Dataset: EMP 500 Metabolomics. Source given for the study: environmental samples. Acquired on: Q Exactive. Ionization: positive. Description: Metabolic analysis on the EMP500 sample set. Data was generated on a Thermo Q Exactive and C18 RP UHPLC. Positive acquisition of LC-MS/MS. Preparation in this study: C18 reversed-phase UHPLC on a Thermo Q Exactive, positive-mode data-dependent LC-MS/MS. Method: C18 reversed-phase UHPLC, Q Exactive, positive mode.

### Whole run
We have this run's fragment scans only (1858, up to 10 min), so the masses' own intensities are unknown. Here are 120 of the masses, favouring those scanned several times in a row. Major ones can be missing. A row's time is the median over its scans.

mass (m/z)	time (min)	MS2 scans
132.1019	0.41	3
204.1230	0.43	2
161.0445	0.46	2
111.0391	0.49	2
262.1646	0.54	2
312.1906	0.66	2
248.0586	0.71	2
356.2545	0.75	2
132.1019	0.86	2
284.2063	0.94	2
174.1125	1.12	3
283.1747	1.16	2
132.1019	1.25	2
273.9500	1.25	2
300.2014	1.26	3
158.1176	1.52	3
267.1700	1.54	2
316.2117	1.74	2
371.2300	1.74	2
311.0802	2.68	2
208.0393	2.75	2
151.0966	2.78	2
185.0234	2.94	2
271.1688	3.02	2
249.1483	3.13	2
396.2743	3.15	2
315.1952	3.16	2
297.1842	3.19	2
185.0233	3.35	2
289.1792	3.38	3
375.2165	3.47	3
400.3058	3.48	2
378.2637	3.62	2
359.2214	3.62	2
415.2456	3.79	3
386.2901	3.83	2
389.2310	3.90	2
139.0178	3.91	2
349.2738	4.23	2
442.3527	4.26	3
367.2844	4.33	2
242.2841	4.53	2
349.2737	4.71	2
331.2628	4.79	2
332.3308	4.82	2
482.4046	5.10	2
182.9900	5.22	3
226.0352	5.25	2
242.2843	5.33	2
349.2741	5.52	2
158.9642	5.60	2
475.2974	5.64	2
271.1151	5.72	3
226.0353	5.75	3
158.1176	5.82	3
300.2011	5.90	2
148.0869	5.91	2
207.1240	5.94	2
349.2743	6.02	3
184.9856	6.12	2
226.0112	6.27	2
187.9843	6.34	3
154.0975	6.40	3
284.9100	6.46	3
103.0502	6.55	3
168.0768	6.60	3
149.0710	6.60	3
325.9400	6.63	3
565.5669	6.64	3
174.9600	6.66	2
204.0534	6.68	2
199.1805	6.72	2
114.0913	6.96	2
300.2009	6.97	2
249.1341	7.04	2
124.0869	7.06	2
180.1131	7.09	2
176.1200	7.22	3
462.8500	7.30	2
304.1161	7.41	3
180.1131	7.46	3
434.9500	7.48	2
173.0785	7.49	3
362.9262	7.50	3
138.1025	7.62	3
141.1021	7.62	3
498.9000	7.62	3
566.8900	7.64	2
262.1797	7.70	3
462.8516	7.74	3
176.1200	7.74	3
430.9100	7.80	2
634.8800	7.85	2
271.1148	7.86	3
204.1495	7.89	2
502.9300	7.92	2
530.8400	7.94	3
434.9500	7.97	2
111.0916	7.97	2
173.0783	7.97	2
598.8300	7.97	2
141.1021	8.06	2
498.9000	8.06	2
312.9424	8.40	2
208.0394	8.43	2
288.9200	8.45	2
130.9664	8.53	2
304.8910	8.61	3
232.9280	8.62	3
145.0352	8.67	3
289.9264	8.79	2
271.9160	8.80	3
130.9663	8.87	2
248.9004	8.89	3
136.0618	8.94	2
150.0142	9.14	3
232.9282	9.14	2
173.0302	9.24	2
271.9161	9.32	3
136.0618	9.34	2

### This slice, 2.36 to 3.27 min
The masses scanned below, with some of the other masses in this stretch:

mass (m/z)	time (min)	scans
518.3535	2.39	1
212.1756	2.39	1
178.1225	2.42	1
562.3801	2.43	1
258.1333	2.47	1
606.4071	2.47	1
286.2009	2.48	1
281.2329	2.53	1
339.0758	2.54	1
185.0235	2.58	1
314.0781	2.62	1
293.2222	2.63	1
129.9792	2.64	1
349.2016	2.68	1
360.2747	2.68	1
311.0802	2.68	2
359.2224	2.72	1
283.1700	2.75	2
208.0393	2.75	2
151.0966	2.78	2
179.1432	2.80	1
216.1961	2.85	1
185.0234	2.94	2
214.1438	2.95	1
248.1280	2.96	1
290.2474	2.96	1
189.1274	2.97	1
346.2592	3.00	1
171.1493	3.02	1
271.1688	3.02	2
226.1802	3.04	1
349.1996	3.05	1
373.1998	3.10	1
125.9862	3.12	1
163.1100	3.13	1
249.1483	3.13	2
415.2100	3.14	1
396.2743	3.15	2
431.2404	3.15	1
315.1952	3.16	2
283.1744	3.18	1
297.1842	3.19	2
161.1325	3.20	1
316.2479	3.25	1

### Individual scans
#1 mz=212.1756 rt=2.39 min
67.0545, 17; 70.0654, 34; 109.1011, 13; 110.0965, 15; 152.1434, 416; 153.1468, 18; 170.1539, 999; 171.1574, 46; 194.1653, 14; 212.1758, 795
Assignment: Likely formula C11H21N3O ([M+H]+, ion C11H22N3O+). Confidence 0.82.
Peak assignments: 152.1434 = C10H18N+ (CH4N2O lost); 170.1539 = C10H20NO+ (CH2N2 lost); 212.1758 = C11H22N3O+ (precursor)

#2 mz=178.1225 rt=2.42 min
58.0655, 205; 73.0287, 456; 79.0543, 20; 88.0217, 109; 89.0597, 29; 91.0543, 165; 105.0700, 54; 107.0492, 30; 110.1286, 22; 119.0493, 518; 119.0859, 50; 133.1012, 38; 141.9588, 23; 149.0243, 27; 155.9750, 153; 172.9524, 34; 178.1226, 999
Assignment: Composition C11H16NO+; not identified further. Confidence 1.00.
Peak assignments: 58.0655 = C3H8N+; 91.0543 = C7H7+ (C4H9NO lost); 105.0700 = C8H9+ (C3H7NO lost); 107.0492 = C7H7O+ (C4H9N lost); 119.0493 = C8H7O+ (C3H9N lost); 119.0859 = C9H11+ (C2H5NO lost); 133.1012 = C10H13+ (CH3NO lost); 178.1226 = C11H16NO+ (precursor)
Possible structures for C11H16NO [M]+ (probability): trimethyl(phenacyl)azanium, C[N+](C)(C)CC(=O)c1ccccc1 40%; (2-formylphenyl)methyl-trimethylazanium, C[N+](C)(C)Cc1ccccc1C=O 14%; (3-formylphenyl)methyl-trimethylazanium, C[N+](C)(C)Cc1cccc(C=O)c1 10%; (4-formylphenyl)methyl-trimethylazanium, C[N+](C)(C)Cc1ccc(C=O)cc1 3%; something else 33%

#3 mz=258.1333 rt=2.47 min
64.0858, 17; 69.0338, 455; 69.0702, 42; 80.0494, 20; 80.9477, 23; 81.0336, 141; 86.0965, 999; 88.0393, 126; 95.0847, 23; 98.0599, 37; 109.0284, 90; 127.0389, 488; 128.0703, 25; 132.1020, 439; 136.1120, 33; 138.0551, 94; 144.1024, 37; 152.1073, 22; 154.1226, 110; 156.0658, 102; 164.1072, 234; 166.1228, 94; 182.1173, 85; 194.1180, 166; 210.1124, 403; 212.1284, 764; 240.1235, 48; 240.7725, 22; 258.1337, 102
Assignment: Likely formula C12H19NO5 ([M+H]+, ion C12H20NO5+). Confidence 0.82. Class: Carboxylic acids and derivatives.
Peak assignments: 69.0338 = C4H5O+; 69.0702 = C5H9+; 81.0336 = C5H5O+; 86.0965 = C5H12N+; 88.0393 = C3H6NO2+; 109.0284 = C6H5O2+; 127.0389 = C6H7O3+; 132.1020 = C6H14NO2+; 138.0551 = C7H8NO2+; 154.1226 = C9H16NO+; 156.0658 = C7H10NO3+; 164.1072 = C10H14NO+ (C2H6O4 lost); 166.1228 = C10H16NO+ (C2H4O4 lost); 182.1173 = C10H16NO2+ (C2H4O3 lost); 194.1180 = C11H16NO2+ (CH2O2 + H2O lost); 210.1124 = C11H16NO3+ (CH4O2 lost); 212.1284 = C11H18NO3+ (CH2O2 lost); 240.1235 = C12H18NO4+ (H2O lost); 258.1337 = C12H20NO5+ (precursor)

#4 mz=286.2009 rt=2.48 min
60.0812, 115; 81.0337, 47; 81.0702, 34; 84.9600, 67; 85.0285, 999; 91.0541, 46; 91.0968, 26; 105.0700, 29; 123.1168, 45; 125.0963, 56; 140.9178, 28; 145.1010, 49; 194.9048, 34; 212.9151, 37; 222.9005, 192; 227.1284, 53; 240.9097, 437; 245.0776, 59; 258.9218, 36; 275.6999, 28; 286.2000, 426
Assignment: Level 3: CAR 8:1 | C15H27NO4 | [M+H]+. Double-bond position and branching are not determined.
Peak assignments: 60.0812 = C3H10N+; 81.0337 = C5H5O+; 85.0285 = C4H5O2+; 91.0541 = C7H7+; 123.1168 = C9H15+; 125.0963 = C8H13O+; 145.1010 = C11H13+; 227.1284 = C12H19O4+ (C3H9N lost); 286.2000 = C15H28NO4+ (precursor)

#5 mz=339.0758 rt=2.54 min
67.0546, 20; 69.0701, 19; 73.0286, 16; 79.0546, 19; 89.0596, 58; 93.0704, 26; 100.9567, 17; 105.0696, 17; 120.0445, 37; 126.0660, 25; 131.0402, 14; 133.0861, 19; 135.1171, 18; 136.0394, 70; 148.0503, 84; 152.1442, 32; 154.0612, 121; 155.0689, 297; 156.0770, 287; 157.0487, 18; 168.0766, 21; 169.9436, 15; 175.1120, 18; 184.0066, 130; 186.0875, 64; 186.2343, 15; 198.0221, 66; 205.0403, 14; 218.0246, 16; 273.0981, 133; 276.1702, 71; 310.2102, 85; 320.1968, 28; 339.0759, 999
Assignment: Likely formula C13H14N4O5S ([M+H]+, ion C13H15N4O5S+). Confidence 0.95. Class: Benzene and substituted derivatives.
Peak assignments: 67.0546 = C5H7+; 69.0701 = C5H9+; 73.0286 = C3H5O2+; 79.0546 = C6H7+; 89.0596 = C4H9O2+; 93.0704 = C7H9+; 105.0696 = C8H9+; 120.0445 = C7H6NO+; 126.0660 = C5H8N3O+; 135.1171 = C10H15+; 136.0394 = C7H6NO2+; 148.0503 = C7H6N3O+; 154.0612 = C6H8N3O2+; 155.0689 = C6H9N3O2+•; 156.0770 = C6H10N3O2+; 157.0487 = C7H9O4+; 168.0766 = C7H10N3O2+; 184.0066 = C7H6NO3S+; 186.0875 = C7H12N3O3+; 198.0221 = C8H8NO3S+; 273.0981 = C13H13N4O3+ (H2O2S lost); 339.0759 = C13H15N4O5S+ (precursor)
Possible structures for C13H14N4O5S [M+H]+ (probability): COc1cc(NS(=O)(=O)c2ccc(NC=O)cc2)nc(OC)n1 49%; COc1cc(OC)nc(NS(=O)(=O)c2ccc(NC=O)cc2)n1 (in silico) 6%; something else 45%

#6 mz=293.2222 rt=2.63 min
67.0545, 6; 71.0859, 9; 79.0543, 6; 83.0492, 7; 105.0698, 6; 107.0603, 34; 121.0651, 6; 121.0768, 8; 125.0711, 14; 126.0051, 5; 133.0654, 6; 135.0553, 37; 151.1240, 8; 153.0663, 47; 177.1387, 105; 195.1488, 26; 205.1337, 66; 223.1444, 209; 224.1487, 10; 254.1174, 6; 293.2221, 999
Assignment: Likely formula C17H28N2O2 ([M+H]+, ion C17H29N2O2+). Confidence 0.89.
Peak assignments: 71.0859 = C5H11+; 107.0603 = C6H7N2+; 125.0711 = C6H9N2O+; 135.0553 = C7H7N2O+; 153.0663 = C7H9N2O2+; 177.1387 = C11H17N2+; 195.1488 = C11H19N2O+ (C6H10O lost); 205.1337 = C12H17N2O+ (C5H12O lost); 223.1444 = C12H19N2O2+ (C5H10 lost); 293.2221 = C17H29N2O2+ (precursor)

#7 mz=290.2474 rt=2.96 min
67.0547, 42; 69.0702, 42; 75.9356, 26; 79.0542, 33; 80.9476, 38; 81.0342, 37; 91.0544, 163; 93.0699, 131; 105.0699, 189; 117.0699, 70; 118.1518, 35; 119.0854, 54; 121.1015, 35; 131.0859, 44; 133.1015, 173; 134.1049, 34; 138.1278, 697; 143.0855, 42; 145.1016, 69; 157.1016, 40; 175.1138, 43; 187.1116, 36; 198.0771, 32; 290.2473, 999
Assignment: Composition C19H32NO+; not identified further. Confidence 0.94.
Peak assignments: 67.0547 = C5H7+; 69.0702 = C5H9+; 79.0542 = C6H7+; 81.0342 = C5H5O+; 91.0544 = C7H7+; 93.0699 = C7H9+; 105.0699 = C8H9+; 117.0699 = C9H9+; 119.0854 = C9H11+; 121.1015 = C9H13+; 131.0859 = C10H11+; 133.1015 = C10H13+; 138.1278 = C9H16N+; 143.0855 = C11H11+; 145.1016 = C11H13+; 157.1016 = C12H13+; 290.2473 = C19H32NO+ (precursor)
Possible structures for C19H31NO [M+H]+ (probability): CC12CCC3C(CC=C4CC(O)CCC43C)C1CCCN2 9%; C=CC=CC1C(O)CCCC12CCCC(CCCC=C)N2 (in silico) 3%; something else 88%

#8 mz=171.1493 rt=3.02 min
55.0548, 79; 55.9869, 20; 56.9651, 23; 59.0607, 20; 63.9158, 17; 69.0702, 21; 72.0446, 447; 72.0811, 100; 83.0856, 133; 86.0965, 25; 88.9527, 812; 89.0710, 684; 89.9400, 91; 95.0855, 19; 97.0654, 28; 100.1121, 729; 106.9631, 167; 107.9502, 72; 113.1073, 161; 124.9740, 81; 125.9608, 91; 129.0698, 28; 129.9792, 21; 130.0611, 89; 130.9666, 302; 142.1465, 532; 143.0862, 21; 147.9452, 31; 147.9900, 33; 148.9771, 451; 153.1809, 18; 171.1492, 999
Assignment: Likely formula C9H18N2O ([M+H]+, ion C9H19N2O+). Confidence 0.90.
Peak assignments: 55.0548 = C4H7+; 72.0446 = C3H6NO+ (C6H13N lost); 72.0811 = C4H10N+ (C5H9NO lost); 83.0856 = C6H11+ (C3H8N2O lost); 89.0710 = C3H9N2O+ (C6H10 lost); 100.1121 = C6H14N+ (C3H5NO lost); 113.1073 = C6H13N2+ (C3H6O lost); 171.1492 = C9H19N2O+ (precursor)
Possible structures for C9H18N2O [M+H]+ (probability): 3-Cyclohexyl-1,1-dimethylurea, CN(C)C(=O)NC1CCCCC1 33%; 1-Cyclohexyl-3-ethylurea, CCNC(=O)NC1CCCCC1 4%; something else 63%

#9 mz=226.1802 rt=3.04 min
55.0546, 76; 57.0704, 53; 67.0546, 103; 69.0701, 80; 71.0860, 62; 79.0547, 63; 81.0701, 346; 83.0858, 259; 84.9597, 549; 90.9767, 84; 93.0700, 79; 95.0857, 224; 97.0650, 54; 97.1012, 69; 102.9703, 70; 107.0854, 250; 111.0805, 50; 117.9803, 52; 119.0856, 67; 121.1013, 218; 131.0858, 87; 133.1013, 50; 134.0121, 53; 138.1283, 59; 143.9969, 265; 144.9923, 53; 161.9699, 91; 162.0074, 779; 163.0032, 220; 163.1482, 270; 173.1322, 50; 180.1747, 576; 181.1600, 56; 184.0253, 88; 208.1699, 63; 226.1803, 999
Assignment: Ion formula probably C13H24NO2+. Confidence 0.80.
Peak assignments: 55.0546 = C4H7+; 57.0704 = C4H9+; 67.0546 = C5H7+; 69.0701 = C5H9+; 71.0860 = C5H11+; 79.0547 = C6H7+; 81.0701 = C6H9+; 83.0858 = C6H11+; 93.0700 = C7H9+; 95.0857 = C7H11+; 97.0650 = C6H9O+; 97.1012 = C7H13+; 107.0854 = C8H11+; 111.0805 = C7H11O+; 119.0856 = C9H11+; 121.1013 = C9H13+; 131.0858 = C10H11+; 133.1013 = C10H13+; 138.1283 = C9H16N+ (C4H8O2 lost); 163.1482 = C12H19+ (CH5NO2 lost); 173.1322 = C13H17+ (2 H2O + NH3 lost); 180.1747 = C12H22N+ (CH2O2 lost); 208.1699 = C13H22NO+ (H2O lost); 226.1803 = C13H24NO2+ (precursor)

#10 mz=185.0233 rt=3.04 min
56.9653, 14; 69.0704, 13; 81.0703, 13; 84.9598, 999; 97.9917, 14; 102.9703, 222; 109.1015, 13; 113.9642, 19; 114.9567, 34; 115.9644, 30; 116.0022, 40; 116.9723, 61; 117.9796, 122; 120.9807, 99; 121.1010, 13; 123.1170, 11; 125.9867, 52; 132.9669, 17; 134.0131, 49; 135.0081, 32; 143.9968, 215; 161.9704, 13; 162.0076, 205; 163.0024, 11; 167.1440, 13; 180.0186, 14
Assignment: Reads as calcium adduct ion (CaC5H9N2O3+). Confidence 0.93.

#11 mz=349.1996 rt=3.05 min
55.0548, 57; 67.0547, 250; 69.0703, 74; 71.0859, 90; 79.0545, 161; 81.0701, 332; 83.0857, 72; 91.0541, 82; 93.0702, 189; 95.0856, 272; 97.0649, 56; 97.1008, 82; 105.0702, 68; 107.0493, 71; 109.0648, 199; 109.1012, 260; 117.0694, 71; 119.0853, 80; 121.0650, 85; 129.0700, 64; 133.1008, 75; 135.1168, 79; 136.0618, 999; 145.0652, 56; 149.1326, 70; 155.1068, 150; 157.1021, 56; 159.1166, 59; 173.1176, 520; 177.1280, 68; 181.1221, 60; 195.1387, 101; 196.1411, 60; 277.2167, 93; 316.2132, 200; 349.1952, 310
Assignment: Ion formula probably C20H29O5+. This scan alone may not settle the call. Confidence 0.78.
Peak assignments: 55.0548 = C4H7+; 67.0547 = C5H7+; 69.0703 = C5H9+; 71.0859 = C5H11+; 79.0545 = C6H7+; 81.0701 = C6H9+; 83.0857 = C6H11+; 91.0541 = C7H7+; 93.0702 = C7H9+; 95.0856 = C7H11+; 97.0649 = C6H9O+; 97.1008 = C7H13+; 105.0702 = C8H9+; 107.0493 = C7H7O+; 109.0648 = C7H9O+; 109.1012 = C8H13+; 117.0694 = C9H9+; 119.0853 = C9H11+; 121.0650 = C8H9O+; 129.0700 = C10H9+; 133.1008 = C10H13+; 135.1168 = C10H15+; 145.0652 = C10H9O+; 149.1326 = C11H17+; 155.1068 = C9H15O2+; 157.1021 = C12H13+; 159.1166 = C12H15+; 173.1176 = C9H17O3+; 177.1280 = C12H17O+; 181.1221 = C11H17O2+; 195.1387 = C12H19O2+; 277.2167 = C18H29O2+ (C2O3 lost)

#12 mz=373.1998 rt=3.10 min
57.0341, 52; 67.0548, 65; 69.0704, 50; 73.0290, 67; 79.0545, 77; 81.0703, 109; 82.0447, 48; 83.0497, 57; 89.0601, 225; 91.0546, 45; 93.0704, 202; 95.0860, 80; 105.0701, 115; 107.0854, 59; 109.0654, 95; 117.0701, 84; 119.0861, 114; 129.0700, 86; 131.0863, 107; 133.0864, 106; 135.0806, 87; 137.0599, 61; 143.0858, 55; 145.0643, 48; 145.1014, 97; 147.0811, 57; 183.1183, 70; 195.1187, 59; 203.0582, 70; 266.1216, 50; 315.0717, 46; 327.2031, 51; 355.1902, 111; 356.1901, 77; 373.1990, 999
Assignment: Ion formula probably C20H30NaO5+. Confidence 0.78.
Peak assignments: 57.0341 = C3H5O+; 67.0548 = C5H7+; 69.0704 = C5H9+; 73.0290 = C3H5O2+; 79.0545 = C6H7+; 81.0703 = C6H9+; 83.0497 = C5H7O+; 91.0546 = C7H7+; 93.0704 = C7H9+; 95.0860 = C7H11+; 105.0701 = C8H9+; 107.0854 = C8H11+; 109.0654 = C7H9O+; 117.0701 = C9H9+; 119.0861 = C9H11+; 129.0700 = C10H9+; 131.0863 = C10H11+; 135.0806 = C9H11O+; 137.0599 = C8H9O2+; 143.0858 = C11H11+; 145.0643 = C10H9O+; 145.1014 = C11H13+; 147.0811 = C10H11O+; 355.1902 = C20H28NaO4+ (H2O lost); 373.1990 = C20H30NaO5+ (precursor)

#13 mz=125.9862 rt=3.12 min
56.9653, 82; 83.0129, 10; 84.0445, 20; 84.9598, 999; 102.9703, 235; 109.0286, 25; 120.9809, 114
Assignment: Reads as calcium adduct ion (CaC3H4NO2+). Confidence 0.65.

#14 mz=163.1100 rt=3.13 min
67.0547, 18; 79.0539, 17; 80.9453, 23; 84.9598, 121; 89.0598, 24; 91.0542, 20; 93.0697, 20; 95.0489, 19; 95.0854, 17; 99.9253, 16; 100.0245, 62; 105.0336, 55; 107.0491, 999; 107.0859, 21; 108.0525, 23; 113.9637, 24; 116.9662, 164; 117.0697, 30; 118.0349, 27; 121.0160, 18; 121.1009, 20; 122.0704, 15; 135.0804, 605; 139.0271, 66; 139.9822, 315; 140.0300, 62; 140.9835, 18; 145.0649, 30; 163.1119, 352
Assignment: Likely formula C11H14O ([M+H]+, ion C11H15O+). Confidence 0.87.
Peak assignments: 105.0336 = C7H5O+ (C4H10 lost); 107.0491 = C7H7O+ (C4H8 lost); 135.0804 = C9H11O+ (C2H4 lost); 163.1119 = C11H15O+ (precursor)

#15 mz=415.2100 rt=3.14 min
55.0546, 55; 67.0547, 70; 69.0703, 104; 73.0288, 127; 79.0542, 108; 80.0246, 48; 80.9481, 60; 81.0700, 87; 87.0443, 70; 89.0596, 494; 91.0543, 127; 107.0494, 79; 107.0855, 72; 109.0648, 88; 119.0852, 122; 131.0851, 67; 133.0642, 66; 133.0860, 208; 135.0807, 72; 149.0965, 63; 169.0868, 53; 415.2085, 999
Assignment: Ion formula probably C22H32NaO6+. Another ion of the same compound would help confirm this. Confidence 0.83.
Peak assignments: 55.0546 = C4H7+; 67.0547 = C5H7+; 69.0703 = C5H9+; 73.0288 = C3H5O2+; 79.0542 = C6H7+; 81.0700 = C6H9+; 87.0443 = C4H7O2+; 91.0543 = C7H7+; 107.0494 = C7H7O+; 107.0855 = C8H11+; 109.0648 = C7H9O+; 119.0852 = C9H11+; 131.0851 = C10H11+; 133.0642 = C9H9O+; 135.0807 = C9H11O+; 149.0965 = C10H13O+; 169.0868 = C9H13O3+; 415.2085 = C22H32NaO6+ (precursor)

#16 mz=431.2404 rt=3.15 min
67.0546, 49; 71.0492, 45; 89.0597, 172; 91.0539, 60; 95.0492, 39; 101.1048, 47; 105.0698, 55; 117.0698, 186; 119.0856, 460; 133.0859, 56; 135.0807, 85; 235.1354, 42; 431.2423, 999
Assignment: Ion formula probably C23H36NaO6+. This scan alone may not settle the call. Confidence 0.73.
Peak assignments: 67.0546 = C5H7+; 71.0492 = C4H7O+; 91.0539 = C7H7+; 95.0492 = C6H7O+; 105.0698 = C8H9+; 117.0698 = C9H9+; 119.0856 = C9H11+; 135.0807 = C9H11O+; 431.2423 = C23H36NaO6+ (precursor)

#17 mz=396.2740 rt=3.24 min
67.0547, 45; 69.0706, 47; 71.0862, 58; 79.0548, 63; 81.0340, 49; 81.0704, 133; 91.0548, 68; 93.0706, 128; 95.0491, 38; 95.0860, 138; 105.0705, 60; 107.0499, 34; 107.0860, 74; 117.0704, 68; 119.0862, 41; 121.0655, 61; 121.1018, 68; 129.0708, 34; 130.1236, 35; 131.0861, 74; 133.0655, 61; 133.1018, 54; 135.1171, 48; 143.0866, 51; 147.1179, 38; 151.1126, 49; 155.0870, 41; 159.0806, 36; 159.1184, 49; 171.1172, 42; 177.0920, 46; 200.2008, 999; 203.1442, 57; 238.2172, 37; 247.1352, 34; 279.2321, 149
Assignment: Composition C22H38NO5+; not identified further. Confidence 0.99.
Peak assignments: 67.0547 = C5H7+; 69.0706 = C5H9+; 71.0862 = C5H11+; 79.0548 = C6H7+; 81.0340 = C5H5O+; 81.0704 = C6H9+; 91.0548 = C7H7+; 93.0706 = C7H9+; 95.0860 = C7H11+; 105.0705 = C8H9+; 107.0860 = C8H11+; 117.0704 = C9H9+; 119.0862 = C9H11+; 121.0655 = C8H9O+; 121.1018 = C9H13+; 131.0861 = C10H11+; 133.0655 = C9H9O+; 133.1018 = C10H13+; 135.1171 = C10H15+; 143.0866 = C11H11+; 151.1126 = C10H15O+; 171.1172 = C13H15+; 177.0920 = C11H13O2+; 200.2008 = C12H26NO+; 203.1442 = C14H19O+; 279.2321 = C18H31O2+

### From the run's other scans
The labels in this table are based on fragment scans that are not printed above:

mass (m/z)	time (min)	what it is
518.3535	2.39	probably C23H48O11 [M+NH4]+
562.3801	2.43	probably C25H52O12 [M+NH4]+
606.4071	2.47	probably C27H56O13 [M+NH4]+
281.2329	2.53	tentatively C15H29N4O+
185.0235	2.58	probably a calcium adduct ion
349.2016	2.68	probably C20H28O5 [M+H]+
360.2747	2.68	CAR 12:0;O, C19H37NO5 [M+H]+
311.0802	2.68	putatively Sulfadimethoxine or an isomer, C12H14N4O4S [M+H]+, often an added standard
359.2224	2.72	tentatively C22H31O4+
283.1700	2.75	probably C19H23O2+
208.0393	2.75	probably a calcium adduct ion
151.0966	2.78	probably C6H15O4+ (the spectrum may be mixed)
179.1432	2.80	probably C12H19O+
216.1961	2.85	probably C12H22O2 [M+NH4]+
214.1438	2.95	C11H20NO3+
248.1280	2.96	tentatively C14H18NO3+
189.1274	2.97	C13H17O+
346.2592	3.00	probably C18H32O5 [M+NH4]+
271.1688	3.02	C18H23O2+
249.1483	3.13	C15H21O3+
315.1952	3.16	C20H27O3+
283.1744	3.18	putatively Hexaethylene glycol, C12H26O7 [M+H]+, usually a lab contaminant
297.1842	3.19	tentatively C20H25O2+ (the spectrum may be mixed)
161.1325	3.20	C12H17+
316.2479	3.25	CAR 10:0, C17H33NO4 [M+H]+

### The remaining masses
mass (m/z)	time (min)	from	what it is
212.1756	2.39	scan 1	probably C11H21N3O [M+H]+
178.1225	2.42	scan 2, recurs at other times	C11H16NO+ (perhaps background, or a peak's tail)
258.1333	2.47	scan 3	probably C12H19NO5 [M+H]+
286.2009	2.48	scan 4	CAR 8:1, C15H27NO4 [M+H]+
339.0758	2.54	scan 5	probably C13H14N4O5S [M+H]+
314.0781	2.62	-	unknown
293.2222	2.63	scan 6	probably C17H28N2O2 [M+H]+
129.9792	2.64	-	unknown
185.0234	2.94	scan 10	probably a calcium adduct ion
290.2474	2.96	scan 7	C19H32NO+
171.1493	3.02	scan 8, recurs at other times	probably C9H18N2O [M+H]+ (perhaps background, or a peak's tail)
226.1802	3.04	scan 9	tentatively C13H24NO2+
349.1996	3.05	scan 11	tentatively C20H29O5+
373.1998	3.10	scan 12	tentatively C20H30NaO5+
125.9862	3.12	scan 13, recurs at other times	probably a calcium adduct ion (perhaps background, or a peak's tail)
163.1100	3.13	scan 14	probably C11H14O [M+H]+
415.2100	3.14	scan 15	tentatively C22H32NaO6+
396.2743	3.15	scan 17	C22H38NO5+
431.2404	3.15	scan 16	tentatively C23H36NaO6+